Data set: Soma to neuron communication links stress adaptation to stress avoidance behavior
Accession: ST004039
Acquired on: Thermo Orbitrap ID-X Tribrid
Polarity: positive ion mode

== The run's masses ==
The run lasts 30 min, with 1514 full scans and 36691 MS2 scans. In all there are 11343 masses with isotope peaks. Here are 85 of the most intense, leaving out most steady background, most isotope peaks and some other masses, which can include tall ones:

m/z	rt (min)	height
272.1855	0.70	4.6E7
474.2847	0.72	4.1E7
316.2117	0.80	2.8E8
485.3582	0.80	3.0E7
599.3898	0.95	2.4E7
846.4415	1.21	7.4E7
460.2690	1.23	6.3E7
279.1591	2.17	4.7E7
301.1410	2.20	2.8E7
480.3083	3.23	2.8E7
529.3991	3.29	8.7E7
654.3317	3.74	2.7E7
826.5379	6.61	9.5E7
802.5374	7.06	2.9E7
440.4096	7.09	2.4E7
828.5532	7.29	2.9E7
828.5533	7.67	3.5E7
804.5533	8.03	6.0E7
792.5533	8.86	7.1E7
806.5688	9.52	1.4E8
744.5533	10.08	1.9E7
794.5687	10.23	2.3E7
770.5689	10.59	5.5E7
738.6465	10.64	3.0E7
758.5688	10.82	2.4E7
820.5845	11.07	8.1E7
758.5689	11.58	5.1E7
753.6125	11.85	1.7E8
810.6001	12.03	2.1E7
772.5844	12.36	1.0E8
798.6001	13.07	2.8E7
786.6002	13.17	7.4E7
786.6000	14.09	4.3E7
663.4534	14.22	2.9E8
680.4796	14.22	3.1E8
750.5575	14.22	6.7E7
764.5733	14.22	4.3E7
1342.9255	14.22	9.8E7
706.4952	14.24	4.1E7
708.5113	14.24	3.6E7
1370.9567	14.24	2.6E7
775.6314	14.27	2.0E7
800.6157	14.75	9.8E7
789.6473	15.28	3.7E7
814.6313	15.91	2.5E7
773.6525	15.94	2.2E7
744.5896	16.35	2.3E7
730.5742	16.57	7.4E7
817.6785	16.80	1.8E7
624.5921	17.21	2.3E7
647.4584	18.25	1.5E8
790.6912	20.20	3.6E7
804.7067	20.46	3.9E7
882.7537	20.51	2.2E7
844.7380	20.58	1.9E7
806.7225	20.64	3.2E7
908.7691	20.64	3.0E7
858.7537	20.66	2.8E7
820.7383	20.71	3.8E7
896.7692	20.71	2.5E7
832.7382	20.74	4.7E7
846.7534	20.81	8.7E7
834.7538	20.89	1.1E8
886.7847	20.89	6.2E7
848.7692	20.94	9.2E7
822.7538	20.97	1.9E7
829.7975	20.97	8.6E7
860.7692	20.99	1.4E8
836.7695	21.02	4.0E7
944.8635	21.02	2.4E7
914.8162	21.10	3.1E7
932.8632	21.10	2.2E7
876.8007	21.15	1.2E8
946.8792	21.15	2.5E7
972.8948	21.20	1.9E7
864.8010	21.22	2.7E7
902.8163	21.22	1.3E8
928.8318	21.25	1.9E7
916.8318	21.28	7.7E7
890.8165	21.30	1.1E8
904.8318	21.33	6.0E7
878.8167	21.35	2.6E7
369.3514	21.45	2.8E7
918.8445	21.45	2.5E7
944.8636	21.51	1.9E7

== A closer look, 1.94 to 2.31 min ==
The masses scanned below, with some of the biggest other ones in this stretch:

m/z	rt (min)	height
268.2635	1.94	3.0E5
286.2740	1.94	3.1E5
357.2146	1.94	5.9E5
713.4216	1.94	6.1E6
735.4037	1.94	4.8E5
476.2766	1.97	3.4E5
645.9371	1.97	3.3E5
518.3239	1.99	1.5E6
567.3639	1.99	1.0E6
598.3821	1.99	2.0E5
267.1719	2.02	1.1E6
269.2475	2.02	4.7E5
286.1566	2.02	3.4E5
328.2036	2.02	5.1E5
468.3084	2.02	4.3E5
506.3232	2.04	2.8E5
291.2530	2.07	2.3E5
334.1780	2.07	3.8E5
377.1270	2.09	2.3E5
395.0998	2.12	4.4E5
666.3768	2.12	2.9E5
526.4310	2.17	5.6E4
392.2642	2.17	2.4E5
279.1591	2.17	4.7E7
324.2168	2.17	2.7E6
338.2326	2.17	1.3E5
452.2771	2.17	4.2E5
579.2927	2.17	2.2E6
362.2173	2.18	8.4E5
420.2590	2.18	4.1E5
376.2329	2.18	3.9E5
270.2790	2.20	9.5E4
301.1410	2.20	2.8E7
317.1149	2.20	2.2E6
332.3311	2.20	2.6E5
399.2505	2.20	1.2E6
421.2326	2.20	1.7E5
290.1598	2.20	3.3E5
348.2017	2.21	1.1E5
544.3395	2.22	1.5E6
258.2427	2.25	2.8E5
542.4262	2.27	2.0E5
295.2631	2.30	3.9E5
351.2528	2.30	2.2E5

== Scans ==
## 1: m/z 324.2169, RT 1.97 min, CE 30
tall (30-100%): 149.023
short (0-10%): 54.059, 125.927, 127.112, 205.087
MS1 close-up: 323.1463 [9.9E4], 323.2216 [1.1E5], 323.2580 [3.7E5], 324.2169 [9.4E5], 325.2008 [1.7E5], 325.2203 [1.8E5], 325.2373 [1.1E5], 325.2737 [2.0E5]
The ion is C18H30NO4+. Confidence 0.98. Likely class: Benzene and substituted derivatives.
Peak formulas, by exact mass: 127.112 C8H15O+; 149.023 C8H5O3+

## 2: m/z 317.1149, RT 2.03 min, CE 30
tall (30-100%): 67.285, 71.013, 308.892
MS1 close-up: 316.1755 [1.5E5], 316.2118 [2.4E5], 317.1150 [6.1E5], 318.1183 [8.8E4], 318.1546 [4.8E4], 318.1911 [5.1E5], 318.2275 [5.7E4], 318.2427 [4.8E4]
The ion is C16H22KO4+. Another ion of the same compound would help confirm this.

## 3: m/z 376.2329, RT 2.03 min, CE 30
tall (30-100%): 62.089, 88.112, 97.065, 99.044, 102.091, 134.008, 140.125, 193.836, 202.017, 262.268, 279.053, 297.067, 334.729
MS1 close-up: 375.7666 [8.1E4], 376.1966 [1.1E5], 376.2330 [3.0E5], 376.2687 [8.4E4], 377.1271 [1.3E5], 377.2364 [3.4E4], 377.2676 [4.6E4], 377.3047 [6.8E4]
Ion formula probably C18H34NO7+. This scan alone may not settle the call. Some main peaks are unassigned, so the spectrum may be mixed.

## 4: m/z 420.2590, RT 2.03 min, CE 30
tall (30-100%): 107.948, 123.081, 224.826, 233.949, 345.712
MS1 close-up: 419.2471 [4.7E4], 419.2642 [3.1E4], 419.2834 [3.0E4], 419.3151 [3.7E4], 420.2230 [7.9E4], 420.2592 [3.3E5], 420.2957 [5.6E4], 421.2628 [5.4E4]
Ion formula probably C20H38NO8+. This scan alone may not settle the call. Some main peaks are unassigned, so the spectrum may be mixed.

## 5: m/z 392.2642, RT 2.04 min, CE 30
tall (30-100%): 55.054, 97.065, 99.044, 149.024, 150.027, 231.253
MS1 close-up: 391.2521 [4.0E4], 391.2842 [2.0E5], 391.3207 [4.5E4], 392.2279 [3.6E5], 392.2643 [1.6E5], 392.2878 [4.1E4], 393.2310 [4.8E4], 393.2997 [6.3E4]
Ion formula probably C19H38NO7+. This scan alone may not settle the call. Confidence 0.83. The spectrum may be mixed.
Peak formulas, by exact mass: 55.054 C4H7+; 97.065 C6H9O+; 99.044 C5H7O2+; 149.024 C8H5O3+

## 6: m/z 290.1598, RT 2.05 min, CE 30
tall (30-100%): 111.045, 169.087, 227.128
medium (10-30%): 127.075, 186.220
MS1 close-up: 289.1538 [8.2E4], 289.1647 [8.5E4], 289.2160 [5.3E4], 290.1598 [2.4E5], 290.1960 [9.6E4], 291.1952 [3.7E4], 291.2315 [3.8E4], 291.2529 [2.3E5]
The ion is C13H24NO6+. This scan alone may not settle the call.

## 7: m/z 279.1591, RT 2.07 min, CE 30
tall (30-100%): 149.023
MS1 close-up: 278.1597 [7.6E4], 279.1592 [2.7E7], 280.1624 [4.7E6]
Appears at about the same time as scan 2, and together they fit one molecule, C16H22O4, as [M+K]+ there and [M+H]+ here. [M+H]+ of C16H22O4; a weak lead is Dibutyl phthalate, CCCCOC(=O)c1ccccc1C(=O)OCCCC or something close to it. Confidence 0.50. Likely class: Benzene and substituted derivatives.
Peak formulas, by exact mass: 149.023 C8H5O3+
Structure candidates for C16H22O4 [M+H]+, most likely first: Dibutyl phthalate, CCCCOC(=O)c1ccccc1C(=O)OCCCC (0.32); Butyl isobutyl phthalate, CCCCOC(=O)c1ccccc1C(=O)OCC(C)C (0.06); Octyl hydrogen phthalate, CCCCCCCCOC(=O)c1ccccc1C(=O)O (0.06); Diisobutyl phthalate, CC(C)COC(=O)c1ccccc1C(=O)OCC(C)C (0.03); other (0.53)

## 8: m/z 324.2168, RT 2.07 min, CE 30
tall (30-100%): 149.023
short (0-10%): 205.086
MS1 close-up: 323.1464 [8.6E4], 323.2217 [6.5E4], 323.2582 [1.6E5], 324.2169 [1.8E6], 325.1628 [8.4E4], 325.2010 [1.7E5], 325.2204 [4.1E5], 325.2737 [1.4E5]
The ion is C18H30NO4+. Confidence 0.95. Likely class: Benzene and substituted derivatives.
Peak formulas, by exact mass: 149.023 C8H5O3+

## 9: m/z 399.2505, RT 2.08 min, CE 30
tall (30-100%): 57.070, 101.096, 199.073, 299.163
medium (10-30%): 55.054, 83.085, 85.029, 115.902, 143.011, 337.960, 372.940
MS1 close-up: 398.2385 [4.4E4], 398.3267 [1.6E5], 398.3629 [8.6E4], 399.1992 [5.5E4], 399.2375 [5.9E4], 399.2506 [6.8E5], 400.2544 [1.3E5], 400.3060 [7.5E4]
[M+H]+ of C18H39O7P: Tri(butoxyethyl)phosphate, CCCCOCCOP(=O)(OCCOCCCC)OCCOCCCC. Confidence 0.95. Likely class: Organic phosphoric acids and derivatives.
Peak formulas, by exact mass: 55.054 C4H7+; 57.070 C4H9+ (*CCCC); 83.085 C6H11+; 85.029 C4H5O2+; 101.096 C6H13O+ (*CCOCCCC); 199.073 C6H16O5P+
Structure candidates for C18H39O7P [M+H]+, most likely first: Tri(butoxyethyl)phosphate, CCCCOCCOP(=O)(OCCOCCCC)OCCOCCCC (0.95); other (0.05)

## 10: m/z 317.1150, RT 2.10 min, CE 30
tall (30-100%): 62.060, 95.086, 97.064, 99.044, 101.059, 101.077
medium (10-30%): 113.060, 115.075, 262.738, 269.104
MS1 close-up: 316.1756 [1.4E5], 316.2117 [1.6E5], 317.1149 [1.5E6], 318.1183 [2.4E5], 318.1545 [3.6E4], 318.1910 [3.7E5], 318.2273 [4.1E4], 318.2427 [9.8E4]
Comes out with scan 7, and the two masses fit one molecule, C16H22O4, as [M+H]+ there and [M+K]+ here. That would make the ion C16H22KO4+.
Peak formulas, by exact mass: 95.086 C7H11+; 97.064 C6H9O+; 99.044 C5H7O2+; 101.059 C5H9O2+; 113.060 C6H9O2+; 115.075 C6H11O2+

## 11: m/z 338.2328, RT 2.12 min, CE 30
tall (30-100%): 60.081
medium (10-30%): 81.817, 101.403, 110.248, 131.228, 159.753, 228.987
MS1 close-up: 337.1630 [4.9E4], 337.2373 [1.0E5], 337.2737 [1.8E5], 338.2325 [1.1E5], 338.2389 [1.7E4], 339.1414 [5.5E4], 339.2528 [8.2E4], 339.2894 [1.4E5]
Ion formula probably C19H32NO4+. This scan alone may not settle the call. Confidence 0.71.
Peak formulas, by exact mass: 60.081 C3H10N+

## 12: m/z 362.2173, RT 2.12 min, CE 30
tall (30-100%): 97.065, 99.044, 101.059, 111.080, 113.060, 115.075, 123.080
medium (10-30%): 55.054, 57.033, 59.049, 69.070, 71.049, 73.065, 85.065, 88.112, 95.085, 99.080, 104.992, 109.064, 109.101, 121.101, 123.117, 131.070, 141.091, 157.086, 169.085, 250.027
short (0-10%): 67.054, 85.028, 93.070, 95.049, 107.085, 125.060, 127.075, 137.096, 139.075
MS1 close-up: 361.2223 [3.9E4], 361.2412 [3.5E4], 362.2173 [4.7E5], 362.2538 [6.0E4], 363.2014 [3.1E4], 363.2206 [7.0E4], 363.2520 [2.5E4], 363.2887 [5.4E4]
The ion is C17H32NO7+. Confidence 0.98.
Peak formulas, by exact mass: 55.054 C4H7+; 57.033 C3H5O+; 59.049 C3H7O+; 67.054 C5H7+; 69.070 C5H9+; 71.049 C4H7O+; 73.065 C4H9O+; 85.028 C4H5O2+; 85.065 C5H9O+; 93.070 C7H9+; 95.049 C6H7O+; 95.085 C7H11+; 97.065 C6H9O+; 99.044 C5H7O2+; 99.080 C6H11O+; 101.059 C5H9O2+; 107.085 C8H11+; 109.064 C7H9O+; 109.101 C8H13+; 111.080 C7H11O+; 113.060 C6H9O2+; 115.075 C6H11O2+; 121.101 C9H13+; 123.080 C8H11O+; 123.117 C9H15+; 125.060 C7H9O2+; 127.075 C7H11O2+; 131.070 C6H11O3+; 137.096 C9H13O+; 139.075 C8H11O2+; 141.091 C8H13O2+; 157.086 C8H13O3+; 169.085 C9H13O3+

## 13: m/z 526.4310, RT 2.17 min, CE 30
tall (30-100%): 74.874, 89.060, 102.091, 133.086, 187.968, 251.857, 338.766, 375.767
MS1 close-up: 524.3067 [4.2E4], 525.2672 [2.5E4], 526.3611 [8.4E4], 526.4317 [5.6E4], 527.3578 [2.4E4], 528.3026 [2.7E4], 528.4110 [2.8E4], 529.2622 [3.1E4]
The ion is C27H60NO8+. Confidence 0.97. Likely class: Organooxygen compounds. This scan alone may not settle the call. The spectrum may be mixed.

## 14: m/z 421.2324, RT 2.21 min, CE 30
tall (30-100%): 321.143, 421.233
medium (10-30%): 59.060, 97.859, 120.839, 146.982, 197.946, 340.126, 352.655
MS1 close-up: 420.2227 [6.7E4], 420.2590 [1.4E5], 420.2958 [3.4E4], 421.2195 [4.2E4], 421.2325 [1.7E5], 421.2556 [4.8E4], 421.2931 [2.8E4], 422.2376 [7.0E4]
Appears at about the same time as scan 9, and together they fit one molecule, C18H39O7P, as [M+H]+ there and [M+Na]+ here. Tentatively Tri(butoxyethyl)phosphate, CCCCOCCOP(=O)(OCCOCCCC)OCCOCCCC (C18H39O7P, [M+Na]+).

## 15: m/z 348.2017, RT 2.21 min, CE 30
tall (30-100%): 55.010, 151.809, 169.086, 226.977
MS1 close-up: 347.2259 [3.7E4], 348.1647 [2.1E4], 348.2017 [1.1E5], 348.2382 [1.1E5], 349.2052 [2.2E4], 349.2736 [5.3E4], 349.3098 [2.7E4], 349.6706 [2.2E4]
Ion formula probably C16H30NO7+. Another ion of the same compound would help confirm this. Some main peaks are unassigned, so the spectrum may be mixed. The spectrum may be mixed.

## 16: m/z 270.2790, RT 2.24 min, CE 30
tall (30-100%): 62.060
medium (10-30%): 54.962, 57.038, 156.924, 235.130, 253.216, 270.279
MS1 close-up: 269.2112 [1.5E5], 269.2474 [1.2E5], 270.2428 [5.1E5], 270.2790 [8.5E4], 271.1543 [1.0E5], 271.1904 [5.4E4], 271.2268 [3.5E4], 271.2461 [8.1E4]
Ion formula probably C17H36NO+. This scan alone may not settle the call. Confidence 0.77. The spectrum may be mixed.
Peak formulas, by exact mass: 62.060 C2H8NO+; 270.279 C17H36NO+ precursor

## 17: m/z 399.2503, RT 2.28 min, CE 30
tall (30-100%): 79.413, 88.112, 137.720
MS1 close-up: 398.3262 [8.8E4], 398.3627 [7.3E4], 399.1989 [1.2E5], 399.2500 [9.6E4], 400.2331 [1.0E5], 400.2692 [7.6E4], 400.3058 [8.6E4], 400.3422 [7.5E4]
Ion formula probably C18H40O7P+. This scan alone may not settle the call. Some main peaks are unassigned, so the spectrum may be mixed. The spectrum may be mixed.

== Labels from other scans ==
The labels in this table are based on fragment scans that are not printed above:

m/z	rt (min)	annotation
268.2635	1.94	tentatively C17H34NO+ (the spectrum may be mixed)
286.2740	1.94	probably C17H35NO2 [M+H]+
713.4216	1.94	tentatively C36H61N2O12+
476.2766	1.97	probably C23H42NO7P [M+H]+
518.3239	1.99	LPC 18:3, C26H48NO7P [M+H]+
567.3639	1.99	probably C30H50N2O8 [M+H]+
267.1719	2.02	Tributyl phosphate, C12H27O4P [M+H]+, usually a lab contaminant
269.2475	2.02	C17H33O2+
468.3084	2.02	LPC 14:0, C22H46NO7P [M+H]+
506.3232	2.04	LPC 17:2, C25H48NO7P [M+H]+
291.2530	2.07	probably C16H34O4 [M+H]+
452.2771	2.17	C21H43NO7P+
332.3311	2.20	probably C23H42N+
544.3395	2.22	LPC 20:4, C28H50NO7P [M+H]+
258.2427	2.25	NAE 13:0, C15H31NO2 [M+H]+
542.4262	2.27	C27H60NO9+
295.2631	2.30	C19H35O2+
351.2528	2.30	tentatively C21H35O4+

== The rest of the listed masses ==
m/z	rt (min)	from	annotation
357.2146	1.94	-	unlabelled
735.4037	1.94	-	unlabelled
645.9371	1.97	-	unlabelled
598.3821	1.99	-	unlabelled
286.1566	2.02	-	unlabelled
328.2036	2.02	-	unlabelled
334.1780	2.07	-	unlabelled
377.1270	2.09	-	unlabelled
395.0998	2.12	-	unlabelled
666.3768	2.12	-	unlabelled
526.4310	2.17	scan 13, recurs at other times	probably C27H60NO8+ (the spectrum may be mixed) (perhaps background, or a peak's tail)
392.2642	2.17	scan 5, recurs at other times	tentatively C19H38NO7+ (the spectrum may be mixed) (perhaps background, or a peak's tail)
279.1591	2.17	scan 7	tentatively Dibutyl phthalate or an isomer, C16H22O4 [M+H]+, usually a lab contaminant
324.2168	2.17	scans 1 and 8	C18H30NO4+
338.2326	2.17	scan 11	tentatively C19H32NO4+
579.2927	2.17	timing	probably [2M+Na]+ of the molecule that gives 279.1591 (tentatively Dibutyl phthalate or an isomer), usually a lab contaminant
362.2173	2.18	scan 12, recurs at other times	C17H32NO7+ (perhaps background, or a peak's tail)
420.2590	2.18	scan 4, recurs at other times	tentatively C20H38NO8+ (the spectrum may be mixed) (perhaps background, or a peak's tail)
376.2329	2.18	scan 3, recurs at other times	tentatively C18H34NO7+ (the spectrum may be mixed) (perhaps background, or a peak's tail)
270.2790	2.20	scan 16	tentatively C17H36NO+ (the spectrum may be mixed)
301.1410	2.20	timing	probably [M+Na]+ of the molecule that gives 279.1591 (tentatively Dibutyl phthalate or an isomer), usually a lab contaminant
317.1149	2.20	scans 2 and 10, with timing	probably [M+K]+ of the molecule that gives 279.1591 (tentatively Dibutyl phthalate or an isomer), usually a lab contaminant
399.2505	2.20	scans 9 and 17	Tri(butoxyethyl)phosphate, C18H39O7P [M+H]+, usually a lab contaminant
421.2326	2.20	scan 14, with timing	probably [M+Na]+ of the molecule that gives 399.2505 (Tri(butoxyethyl)phosphate), usually a lab contaminant
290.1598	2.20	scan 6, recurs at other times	probably C13H24NO6+ (perhaps background, or a peak's tail)
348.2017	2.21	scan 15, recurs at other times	tentatively C16H30NO7+ (the spectrum may be mixed) (perhaps background, or a peak's tail)

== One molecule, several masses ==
- At 2.17 min, 4 masses probably come from one molecule, tentatively Dibutyl phthalate or an isomer (C16H22O4), usually a lab contaminant: 279.1591 [M+H]+, 301.1410 [M+Na]+, 317.1149 [M+K]+ and 579.2927 [2M+Na]+.
- At 2.20 min, 2 masses probably come from one molecule, Tri(butoxyethyl)phosphate (C18H39O7P), usually a lab contaminant: 399.2505 [M+H]+ and 421.2326 [M+Na]+.